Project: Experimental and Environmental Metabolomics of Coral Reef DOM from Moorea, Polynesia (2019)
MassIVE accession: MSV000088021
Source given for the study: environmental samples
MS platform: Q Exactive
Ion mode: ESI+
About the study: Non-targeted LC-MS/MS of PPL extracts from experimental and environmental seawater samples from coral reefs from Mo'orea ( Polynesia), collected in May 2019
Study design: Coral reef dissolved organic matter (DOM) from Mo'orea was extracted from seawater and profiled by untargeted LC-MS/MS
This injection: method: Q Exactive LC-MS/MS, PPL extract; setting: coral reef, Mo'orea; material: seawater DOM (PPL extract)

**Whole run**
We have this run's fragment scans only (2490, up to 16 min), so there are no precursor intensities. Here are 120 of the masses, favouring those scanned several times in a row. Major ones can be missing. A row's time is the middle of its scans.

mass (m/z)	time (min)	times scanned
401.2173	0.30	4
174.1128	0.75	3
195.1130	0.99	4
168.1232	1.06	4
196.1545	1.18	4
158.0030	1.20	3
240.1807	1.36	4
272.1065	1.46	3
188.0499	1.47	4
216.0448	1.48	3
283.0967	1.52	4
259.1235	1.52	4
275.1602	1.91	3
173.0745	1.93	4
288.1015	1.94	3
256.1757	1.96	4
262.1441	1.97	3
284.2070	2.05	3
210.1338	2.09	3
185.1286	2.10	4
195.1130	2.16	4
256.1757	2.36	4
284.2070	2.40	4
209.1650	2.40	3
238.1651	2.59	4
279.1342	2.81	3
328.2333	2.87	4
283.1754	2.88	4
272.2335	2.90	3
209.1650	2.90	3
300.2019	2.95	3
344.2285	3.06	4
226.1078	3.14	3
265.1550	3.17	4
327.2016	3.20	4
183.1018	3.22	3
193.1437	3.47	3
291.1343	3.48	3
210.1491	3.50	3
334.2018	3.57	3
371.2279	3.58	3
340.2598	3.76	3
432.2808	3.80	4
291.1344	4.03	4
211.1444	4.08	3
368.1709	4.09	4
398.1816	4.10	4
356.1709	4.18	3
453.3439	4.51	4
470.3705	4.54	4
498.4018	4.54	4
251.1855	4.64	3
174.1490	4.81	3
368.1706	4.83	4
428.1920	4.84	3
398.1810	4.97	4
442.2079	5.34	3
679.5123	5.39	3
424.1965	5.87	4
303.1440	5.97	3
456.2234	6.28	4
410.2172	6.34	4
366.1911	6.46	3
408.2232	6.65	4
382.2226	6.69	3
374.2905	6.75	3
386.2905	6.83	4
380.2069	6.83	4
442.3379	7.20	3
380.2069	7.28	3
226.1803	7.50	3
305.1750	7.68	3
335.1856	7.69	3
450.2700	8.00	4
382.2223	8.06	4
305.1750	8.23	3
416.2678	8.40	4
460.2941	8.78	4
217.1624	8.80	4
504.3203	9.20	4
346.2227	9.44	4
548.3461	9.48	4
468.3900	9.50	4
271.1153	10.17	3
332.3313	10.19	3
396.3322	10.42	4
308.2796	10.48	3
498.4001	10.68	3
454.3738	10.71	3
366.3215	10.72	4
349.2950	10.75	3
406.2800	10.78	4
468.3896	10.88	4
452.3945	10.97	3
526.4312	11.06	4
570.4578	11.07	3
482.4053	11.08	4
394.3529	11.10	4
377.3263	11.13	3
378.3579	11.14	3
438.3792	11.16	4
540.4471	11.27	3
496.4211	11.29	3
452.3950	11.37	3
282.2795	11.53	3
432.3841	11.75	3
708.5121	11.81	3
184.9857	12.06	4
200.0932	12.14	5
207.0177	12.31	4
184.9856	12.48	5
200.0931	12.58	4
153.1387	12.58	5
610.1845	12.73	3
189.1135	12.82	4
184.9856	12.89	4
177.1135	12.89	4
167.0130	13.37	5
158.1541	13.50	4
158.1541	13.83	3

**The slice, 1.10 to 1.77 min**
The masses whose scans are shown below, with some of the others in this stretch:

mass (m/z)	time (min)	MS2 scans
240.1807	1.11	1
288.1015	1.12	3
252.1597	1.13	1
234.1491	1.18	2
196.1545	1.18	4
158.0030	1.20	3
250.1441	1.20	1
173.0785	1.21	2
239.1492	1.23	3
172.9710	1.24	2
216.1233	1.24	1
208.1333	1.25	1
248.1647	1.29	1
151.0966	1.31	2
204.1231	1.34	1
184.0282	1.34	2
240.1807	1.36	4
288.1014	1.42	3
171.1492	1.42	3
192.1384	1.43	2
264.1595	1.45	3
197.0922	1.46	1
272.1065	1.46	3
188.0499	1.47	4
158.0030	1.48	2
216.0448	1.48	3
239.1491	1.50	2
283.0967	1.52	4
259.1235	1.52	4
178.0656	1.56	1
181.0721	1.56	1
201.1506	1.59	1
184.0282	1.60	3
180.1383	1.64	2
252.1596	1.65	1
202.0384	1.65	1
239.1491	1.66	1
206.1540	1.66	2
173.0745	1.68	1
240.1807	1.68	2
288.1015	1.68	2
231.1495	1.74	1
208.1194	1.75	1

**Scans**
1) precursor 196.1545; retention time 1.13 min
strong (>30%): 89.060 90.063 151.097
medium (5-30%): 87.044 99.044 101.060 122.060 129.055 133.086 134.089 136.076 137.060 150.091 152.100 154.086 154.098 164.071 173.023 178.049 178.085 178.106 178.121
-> Best ion formula, uncertain: C8H22NO4+.

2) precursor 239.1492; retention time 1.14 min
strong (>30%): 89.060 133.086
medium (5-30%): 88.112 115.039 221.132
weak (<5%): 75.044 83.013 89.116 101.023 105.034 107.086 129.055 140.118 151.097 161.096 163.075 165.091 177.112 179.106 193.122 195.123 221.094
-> [M+H]+ of C10H22O6, probably pentaethylene glycol, OCCOCCOCCOCCOCCO. Confidence 0.83. Likely class: Organooxygen compounds.
Structure candidates for C10H22O6 [M+H]+, most likely first:
83% pentaethylene glycol, OCCOCCOCCOCCOCCO
17% something else
Peaks:
133.086 C6H13O3+ from *CCOCCOCCO
115.039 C5H7O3+
89.060 C4H9O2+ from *CCOCCO
75.044 C3H7O2+ loss of C7H16O4

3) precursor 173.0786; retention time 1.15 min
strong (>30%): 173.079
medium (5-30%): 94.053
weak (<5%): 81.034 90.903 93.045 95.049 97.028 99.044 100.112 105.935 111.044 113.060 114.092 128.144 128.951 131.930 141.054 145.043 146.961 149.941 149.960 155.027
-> Best ion formula, uncertain: C6H14NaO4+. A better scan would help confirm this.

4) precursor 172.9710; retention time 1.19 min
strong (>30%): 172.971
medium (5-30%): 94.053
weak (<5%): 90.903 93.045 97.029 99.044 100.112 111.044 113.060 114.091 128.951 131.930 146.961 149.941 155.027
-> Ion C5H6BrN2+, likely [M+H]+ of C5H5BrN2; structure open. Confidence 0.87.
Peaks:
172.971 C5H6BrN2+ (precursor)
94.053 C5H6N2+•
93.045 C5H5N2+ loss of HBr

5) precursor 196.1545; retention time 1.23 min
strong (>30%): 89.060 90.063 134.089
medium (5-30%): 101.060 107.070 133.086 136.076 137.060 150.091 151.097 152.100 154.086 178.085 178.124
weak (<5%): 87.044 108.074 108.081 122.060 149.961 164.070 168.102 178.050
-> Best ion formula, uncertain: C8H22NO4+.

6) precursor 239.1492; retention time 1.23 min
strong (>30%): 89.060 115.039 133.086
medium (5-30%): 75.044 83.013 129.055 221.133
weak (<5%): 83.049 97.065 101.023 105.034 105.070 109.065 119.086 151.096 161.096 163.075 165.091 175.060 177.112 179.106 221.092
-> [M+H]+ of C10H22O6, probably pentaethylene glycol, OCCOCCOCCOCCOCCO. Confidence 0.83. Likely class: Organooxygen compounds.
Structure candidates for C10H22O6 [M+H]+, most likely first:
83% pentaethylene glycol, OCCOCCOCCOCCOCCO
17% something else
Peaks:
177.112 C8H17O4+ from *CCOCCOCCOCCO
133.086 C6H13O3+ from *CCOCCOCCO
129.055 C6H9O3+
115.039 C5H7O3+
105.034 C7H5O+
101.023 C4H5O3+
89.060 C4H9O2+ from *CCOCCO
83.013 C4H3O2+
75.044 C3H7O2+ loss of C7H16O4

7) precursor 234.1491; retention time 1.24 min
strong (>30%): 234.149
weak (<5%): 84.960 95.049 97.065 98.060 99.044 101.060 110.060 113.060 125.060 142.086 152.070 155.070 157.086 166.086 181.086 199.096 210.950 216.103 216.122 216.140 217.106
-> Best ion formula, uncertain: C14H20NO2+. Confidence 0.72.
Peaks:
234.149 C14H20NO2+ (precursor)
166.086 C9H12NO2+ loss of C5H8
152.070 C8H10NO2+ loss of C6H10
142.086 C7H12NO2+ loss of C7H8
125.060 C7H9O2+ loss of C7H11N
113.060 C6H9O2+ loss of C8H11N
110.060 C6H8NO+ loss of C8H12O
101.060 C5H9O2+ loss of C9H11N
99.044 C5H7O2+ loss of C9H13N
98.060 C5H8NO+ loss of C9H12O
97.065 C6H9O+ loss of C8H11NO
95.049 C6H7O+ loss of C8H13NO

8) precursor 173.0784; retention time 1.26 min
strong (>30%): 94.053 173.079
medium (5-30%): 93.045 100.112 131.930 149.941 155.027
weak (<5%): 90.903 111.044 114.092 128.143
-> Best ion formula, uncertain: C6H14NaO4+. A better scan would help confirm this.

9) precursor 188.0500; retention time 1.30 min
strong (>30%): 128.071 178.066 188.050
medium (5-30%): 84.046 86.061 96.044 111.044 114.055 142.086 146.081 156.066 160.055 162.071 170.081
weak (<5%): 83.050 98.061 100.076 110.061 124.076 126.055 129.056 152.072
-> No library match. No confident formula. Mass differences fit CO to 160.055. By mass alone: 128.071 C6H10NO2+, 114.055 C5H8NO2+, 111.044 C6H7O2+, 96.044 C5H6NO+.

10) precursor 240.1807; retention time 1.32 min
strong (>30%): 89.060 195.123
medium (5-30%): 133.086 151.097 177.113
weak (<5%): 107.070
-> [M+NH4]+ of C10H22O5, probably 3,6,9,12-Tetraoxatetradecan-1-ol, CCOCCOCCOCCOCCO. Confidence 0.73. Likely class: Organooxygen compounds.
Structure candidates for C10H22O5 [M+NH4]+, most likely first:
73% 3,6,9,12-Tetraoxatetradecan-1-ol, CCOCCOCCOCCOCCO
27% something else
Peaks:
195.123 C8H19O5+ loss of C2H7N
177.113 C8H17O4+
151.097 C6H15O4+ from *OCCOCCOCCO
107.070 C4H11O3+ from *OCCOCCO
89.060 C4H9O2+

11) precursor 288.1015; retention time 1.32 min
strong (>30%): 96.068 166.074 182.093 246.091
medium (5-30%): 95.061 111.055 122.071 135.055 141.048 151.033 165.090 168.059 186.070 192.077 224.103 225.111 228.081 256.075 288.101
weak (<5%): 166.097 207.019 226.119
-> Ion C11H18N3O4S+, likely [M+H]+ of C11H17N3O4S; structure open. Confidence 0.88. Likely class: Carboxylic acids and derivatives.
Peaks:
288.101 C11H18N3O4S+ (precursor)
256.075 C10H14N3O3S+ loss of CH4O
246.091 C9H16N3O3S+ loss of C2H2O
228.081 C9H14N3O2S+ loss of C2H4O2
224.103 C10H14N3O3+ loss of CH4OS
192.077 C9H10N3O2+
186.070 C7H12N3OS+ loss of C4H6O3
182.093 C8H12N3O2+ loss of C3H6O2S
168.059 C7H10N3S+ loss of C4H8O4
166.074 C8H10N2O2+•
151.033 C7H7N2S+ loss of C4H11NO4
141.048 C6H9N2S+ loss of C5H9NO4
135.055 C7H7N2O+ loss of C4H11NO3S
122.071 C6H8N3+ loss of C5H10O4S
111.055 C5H7N2O+ loss of C6H11NO3S
95.061 C5H7N2+ loss of C6H11NO4S

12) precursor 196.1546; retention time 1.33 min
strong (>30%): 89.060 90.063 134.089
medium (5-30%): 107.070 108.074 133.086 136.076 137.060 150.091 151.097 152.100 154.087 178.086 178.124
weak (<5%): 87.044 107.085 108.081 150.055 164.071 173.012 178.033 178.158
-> Best ion formula, uncertain: C8H22NO4+.

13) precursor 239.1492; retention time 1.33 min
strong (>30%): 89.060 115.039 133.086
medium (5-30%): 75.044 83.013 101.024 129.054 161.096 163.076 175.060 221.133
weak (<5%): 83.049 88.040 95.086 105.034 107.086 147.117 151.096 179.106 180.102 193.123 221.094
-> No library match. Tentative formulas, best first: C10H23O6+, score 0.84. If right, neutral C10H22O6, [M+H]+. Under C10H23O6+: assigned ions: 133.086 C6H13O3+, 129.054 C6H9O3+, 115.039 C5H7O3+, 105.034 C7H5O+, 101.024 C4H5O3+, 95.086 C7H11+, 89.060 C4H9O2+, 83.013 C4H3O2+, 75.044 C3H7O2+.

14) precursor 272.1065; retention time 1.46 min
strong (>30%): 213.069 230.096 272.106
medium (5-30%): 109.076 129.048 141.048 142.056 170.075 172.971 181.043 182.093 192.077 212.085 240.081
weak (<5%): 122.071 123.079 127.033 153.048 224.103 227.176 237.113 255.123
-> Ion C11H18N3O3S+, likely [M+H]+ of C11H17N3O3S; structure open. Confidence 0.99. Likely class: Carboxylic acids and derivatives.
Structure candidates for C11H17N3O3S [M+H]+, most likely first:
11% COC(=O)C(Cc1c(SC)ncn1C)NC(C)=O (in silico)
89% something else
Peaks:
272.106 C11H18N3O3S+ (precursor)
240.081 C10H14N3O2S+ loss of CH4O
230.096 C9H16N3O2S+ loss of C2H2O
224.103 C10H14N3O3+ loss of CH4S
213.069 C9H13N2O2S+ loss of C2H5NO
212.085 C9H14N3OS+ loss of C2H4O2
192.077 C9H10N3O2+
182.093 C8H12N3O2+ loss of C3H6OS
181.043 C8H9N2OS+ loss of C3H9NO2
170.075 C7H12N3S+ loss of C4H6O3
153.048 C7H9N2S+ loss of C4H9NO3
141.048 C6H9N2S+ loss of C5H9NO3
129.048 C5H9N2S+ loss of C6H9NO3
127.033 C5H7N2S+ loss of C6H11NO3
122.071 C6H8N3+ loss of C5H10O3S
109.076 C6H9N2+ loss of C5H9NO3S

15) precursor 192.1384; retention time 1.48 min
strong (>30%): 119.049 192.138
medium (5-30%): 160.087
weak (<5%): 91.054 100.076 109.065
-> The ion is C12H18NO+. Confidence 1.00. Likely class: Benzene and substituted derivatives.
Peaks:
192.138 C12H18NO+ (precursor)
119.049 C8H7O+ loss of C4H11N
100.076 C5H10NO+ loss of C7H8

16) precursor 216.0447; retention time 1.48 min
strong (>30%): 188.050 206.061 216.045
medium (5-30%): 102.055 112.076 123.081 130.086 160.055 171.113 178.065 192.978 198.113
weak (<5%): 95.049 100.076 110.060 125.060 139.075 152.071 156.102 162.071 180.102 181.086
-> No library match. No confident formula. Mass differences fit CO to 188.050. By mass alone: 112.076 C6H10NO+, 102.055 C4H8NO2+.

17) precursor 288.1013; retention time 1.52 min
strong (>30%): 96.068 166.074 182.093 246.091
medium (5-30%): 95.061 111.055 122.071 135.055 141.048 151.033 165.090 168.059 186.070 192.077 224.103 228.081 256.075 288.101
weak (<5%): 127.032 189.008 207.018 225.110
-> Ion C11H18N3O4S+, likely [M+H]+ of C11H17N3O4S; structure open. Confidence 0.88. Likely class: Carboxylic acids and derivatives.
Peaks:
288.101 C11H18N3O4S+ (precursor)
256.075 C10H14N3O3S+ loss of CH4O
246.091 C9H16N3O3S+ loss of C2H2O
228.081 C9H14N3O2S+ loss of C2H4O2
224.103 C10H14N3O3+ loss of CH4OS
192.077 C9H10N3O2+
186.070 C7H12N3OS+ loss of C4H6O3
182.093 C8H12N3O2+ loss of C3H6O2S
168.059 C7H10N3S+ loss of C4H8O4
166.074 C8H10N2O2+•
151.033 C7H7N2S+ loss of C4H11NO4
141.048 C6H9N2S+ loss of C5H9NO4
135.055 C7H7N2O+ loss of C4H11NO3S
122.071 C6H8N3+ loss of C5H10O4S
111.055 C5H7N2O+ loss of C6H11NO3S
95.061 C5H7N2+ loss of C6H11NO4S

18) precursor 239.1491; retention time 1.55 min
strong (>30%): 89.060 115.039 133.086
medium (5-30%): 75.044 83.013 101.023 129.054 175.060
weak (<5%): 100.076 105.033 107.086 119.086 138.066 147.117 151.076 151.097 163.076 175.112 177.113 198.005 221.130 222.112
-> Ion C10H23O6+, likely [M+H]+ of C10H22O6; structure open. Confidence 0.93.
Peaks:
133.086 C6H13O3+ loss of C4H10O3
129.054 C6H9O3+
115.039 C5H7O3+
101.023 C4H5O3+
89.060 C4H9O2+ loss of C6H14O4
83.013 C4H3O2+
75.044 C3H7O2+ loss of C7H16O4

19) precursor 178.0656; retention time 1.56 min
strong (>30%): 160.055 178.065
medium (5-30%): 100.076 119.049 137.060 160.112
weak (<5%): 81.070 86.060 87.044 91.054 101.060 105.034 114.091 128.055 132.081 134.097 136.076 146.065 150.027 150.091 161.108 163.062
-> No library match. No confident formula. Mass differences fit H2O to 160.055. By mass alone: 100.076 C5H10NO+.

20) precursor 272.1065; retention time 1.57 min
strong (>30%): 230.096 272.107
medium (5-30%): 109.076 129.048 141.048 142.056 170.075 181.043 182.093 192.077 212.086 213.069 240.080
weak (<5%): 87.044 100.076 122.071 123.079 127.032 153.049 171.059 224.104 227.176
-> Ion C11H18N3O3S+, likely [M+H]+ of C11H17N3O3S; structure open. Confidence 0.99. Likely class: Carboxylic acids and derivatives.
Structure candidates for C11H17N3O3S [M+H]+, most likely first:
11% COC(=O)C(Cc1c(SC)ncn1C)NC(C)=O (in silico)
89% something else
Peaks:
272.107 C11H18N3O3S+ (precursor)
240.080 C10H14N3O2S+ loss of CH4O
230.096 C9H16N3O2S+ loss of C2H2O
224.104 C10H14N3O3+ loss of CH4S
213.069 C9H13N2O2S+ loss of C2H5NO
212.086 C9H14N3OS+ loss of C2H4O2
192.077 C9H10N3O2+
182.093 C8H12N3O2+ loss of C3H6OS
181.043 C8H9N2OS+ loss of C3H9NO2
171.059 C7H11N2OS+ loss of C4H7NO2
170.075 C7H12N3S+ loss of C4H6O3
153.049 C7H9N2S+ loss of C4H9NO3
141.048 C6H9N2S+ loss of C5H9NO3
129.048 C5H9N2S+ loss of C6H9NO3
127.032 C5H7N2S+ loss of C6H11NO3
122.071 C6H8N3+ loss of C5H10O3S
109.076 C6H9N2+ loss of C5H9NO3S
100.076 C5H10NO+ loss of C6H8N2O2S
87.044 C4H7O2+ loss of C7H11N3OS

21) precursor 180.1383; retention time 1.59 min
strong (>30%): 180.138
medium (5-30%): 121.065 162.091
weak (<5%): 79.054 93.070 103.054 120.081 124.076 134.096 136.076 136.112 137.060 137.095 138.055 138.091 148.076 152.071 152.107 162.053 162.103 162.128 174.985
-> The ion is C11H18NO+. Confidence 0.99.
Peaks:
180.138 C11H18NO+ (precursor)
162.128 C11H16N+ loss of H2O
152.107 C9H14NO+ loss of C2H4
138.091 C8H12NO+ loss of C3H6
136.112 C9H14N+ loss of C2H4O
136.076 C8H10NO+ loss of C3H8
134.096 C9H12N+ loss of C2H6O
124.076 C7H10NO+ loss of C4H8
121.065 C8H9O+ loss of C3H9N
120.081 C8H10N+ loss of C3H8O
103.054 C8H7+
93.070 C7H9+ loss of C4H9NO
79.054 C6H7+ loss of C5H11NO

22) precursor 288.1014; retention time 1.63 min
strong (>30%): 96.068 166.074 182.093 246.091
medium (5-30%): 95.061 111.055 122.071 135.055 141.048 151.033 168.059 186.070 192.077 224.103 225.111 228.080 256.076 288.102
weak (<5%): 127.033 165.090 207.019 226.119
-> Ion C11H18N3O4S+, likely [M+H]+ of C11H17N3O4S; structure open. Confidence 0.88. Likely class: Carboxylic acids and derivatives.
Peaks:
288.102 C11H18N3O4S+ (precursor)
256.076 C10H14N3O3S+ loss of CH4O
246.091 C9H16N3O3S+ loss of C2H2O
228.080 C9H14N3O2S+ loss of C2H4O2
224.103 C10H14N3O3+ loss of CH4OS
192.077 C9H10N3O2+
186.070 C7H12N3OS+ loss of C4H6O3
182.093 C8H12N3O2+ loss of C3H6O2S
168.059 C7H10N3S+ loss of C4H8O4
166.074 C8H10N2O2+•
151.033 C7H7N2S+ loss of C4H11NO4
141.048 C6H9N2S+ loss of C5H9NO4
135.055 C7H7N2O+ loss of C4H11NO3S
122.071 C6H8N3+ loss of C5H10O4S
111.055 C5H7N2O+ loss of C6H11NO3S
95.061 C5H7N2+ loss of C6H11NO4S

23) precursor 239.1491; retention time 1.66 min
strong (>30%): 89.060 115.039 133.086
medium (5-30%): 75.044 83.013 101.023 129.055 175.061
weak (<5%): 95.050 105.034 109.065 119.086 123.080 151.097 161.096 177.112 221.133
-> Ion C10H23O6+, likely [M+H]+ of C10H22O6; structure open. Confidence 0.94.
Peaks:
133.086 C6H13O3+ loss of C4H10O3
129.055 C6H9O3+
115.039 C5H7O3+
101.023 C4H5O3+
89.060 C4H9O2+ loss of C6H14O4
83.013 C4H3O2+
75.044 C3H7O2+ loss of C7H16O4

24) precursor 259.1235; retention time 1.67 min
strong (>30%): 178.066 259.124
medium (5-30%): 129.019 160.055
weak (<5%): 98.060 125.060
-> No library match. Tentative formulas, best first: C18H15N2+, score 0.16.

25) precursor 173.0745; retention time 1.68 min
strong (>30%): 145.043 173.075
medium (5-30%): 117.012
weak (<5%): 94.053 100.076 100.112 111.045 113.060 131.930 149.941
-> Ion C7H13N2OS+, likely [M+H]+ of C7H12N2OS; structure open. Confidence 0.94.
Peaks:
173.075 C7H13N2OS+ (precursor)
145.043 C5H9N2OS+ loss of C2H4
117.012 C3H5N2OS+ loss of C4H8
100.076 C5H10NO+ loss of C2H3NS

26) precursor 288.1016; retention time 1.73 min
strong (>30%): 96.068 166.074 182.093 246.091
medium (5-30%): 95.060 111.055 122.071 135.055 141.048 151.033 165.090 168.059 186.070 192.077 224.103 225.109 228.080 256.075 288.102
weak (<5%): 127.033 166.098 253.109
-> Ion C11H18N3O4S+, likely [M+H]+ of C11H17N3O4S; structure open. Confidence 0.88. Likely class: Carboxylic acids and derivatives.
Peaks:
288.102 C11H18N3O4S+ (precursor)
256.075 C10H14N3O3S+ loss of CH4O
246.091 C9H16N3O3S+ loss of C2H2O
228.080 C9H14N3O2S+ loss of C2H4O2
224.103 C10H14N3O3+ loss of CH4OS
192.077 C9H10N3O2+
186.070 C7H12N3OS+ loss of C4H6O3
182.093 C8H12N3O2+ loss of C3H6O2S
168.059 C7H10N3S+ loss of C4H8O4
166.074 C8H10N2O2+•
151.033 C7H7N2S+ loss of C4H11NO4
141.048 C6H9N2S+ loss of C5H9NO4
135.055 C7H7N2O+ loss of C4H11NO3S
122.071 C6H8N3+ loss of C5H10O4S
111.055 C5H7N2O+ loss of C6H11NO3S
95.060 C5H7N2+ loss of C6H11NO4S

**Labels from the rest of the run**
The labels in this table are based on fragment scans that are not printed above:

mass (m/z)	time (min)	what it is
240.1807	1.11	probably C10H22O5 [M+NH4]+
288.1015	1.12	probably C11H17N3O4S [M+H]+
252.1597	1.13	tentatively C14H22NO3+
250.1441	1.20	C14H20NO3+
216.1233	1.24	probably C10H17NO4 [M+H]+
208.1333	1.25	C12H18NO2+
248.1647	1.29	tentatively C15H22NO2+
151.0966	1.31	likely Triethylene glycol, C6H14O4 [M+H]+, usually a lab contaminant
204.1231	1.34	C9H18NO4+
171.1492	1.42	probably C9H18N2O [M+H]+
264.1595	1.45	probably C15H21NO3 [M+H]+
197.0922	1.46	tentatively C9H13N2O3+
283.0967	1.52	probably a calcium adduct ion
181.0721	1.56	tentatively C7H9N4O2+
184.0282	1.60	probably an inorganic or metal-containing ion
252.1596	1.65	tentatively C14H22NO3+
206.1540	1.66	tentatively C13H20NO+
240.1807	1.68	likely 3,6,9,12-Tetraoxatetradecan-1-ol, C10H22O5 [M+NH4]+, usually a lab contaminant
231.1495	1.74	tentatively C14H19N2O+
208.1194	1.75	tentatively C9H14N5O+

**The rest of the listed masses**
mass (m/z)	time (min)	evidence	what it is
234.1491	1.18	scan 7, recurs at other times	tentatively C14H20NO2+ (perhaps background, or a peak's tail)
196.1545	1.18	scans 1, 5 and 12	tentatively C8H22NO4+
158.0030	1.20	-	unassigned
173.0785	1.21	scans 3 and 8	tentatively C6H14NaO4+
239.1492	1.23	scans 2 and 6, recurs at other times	likely pentaethylene glycol, C10H22O6 [M+H]+, usually a lab contaminant (perhaps background, or a peak's tail)
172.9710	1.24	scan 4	probably C5H5BrN2 [M+H]+
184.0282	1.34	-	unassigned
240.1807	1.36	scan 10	likely 3,6,9,12-Tetraoxatetradecan-1-ol, C10H22O5 [M+NH4]+, usually a lab contaminant
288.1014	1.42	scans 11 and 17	probably C11H17N3O4S [M+H]+
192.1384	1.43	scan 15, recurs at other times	C12H18NO+ (perhaps background, or a peak's tail)
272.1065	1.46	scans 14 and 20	probably C11H17N3O3S [M+H]+
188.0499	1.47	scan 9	unassigned
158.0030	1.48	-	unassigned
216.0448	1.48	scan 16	unassigned
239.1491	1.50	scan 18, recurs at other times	probably C10H22O6 [M+H]+ (perhaps background, or a peak's tail)
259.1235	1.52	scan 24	unassigned
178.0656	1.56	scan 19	unassigned
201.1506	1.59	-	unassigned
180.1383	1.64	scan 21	C11H18NO+
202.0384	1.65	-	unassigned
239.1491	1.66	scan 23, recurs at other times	probably C10H22O6 [M+H]+ (perhaps background, or a peak's tail)
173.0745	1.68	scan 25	probably C7H12N2OS [M+H]+
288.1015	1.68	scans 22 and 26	probably C11H17N3O4S [M+H]+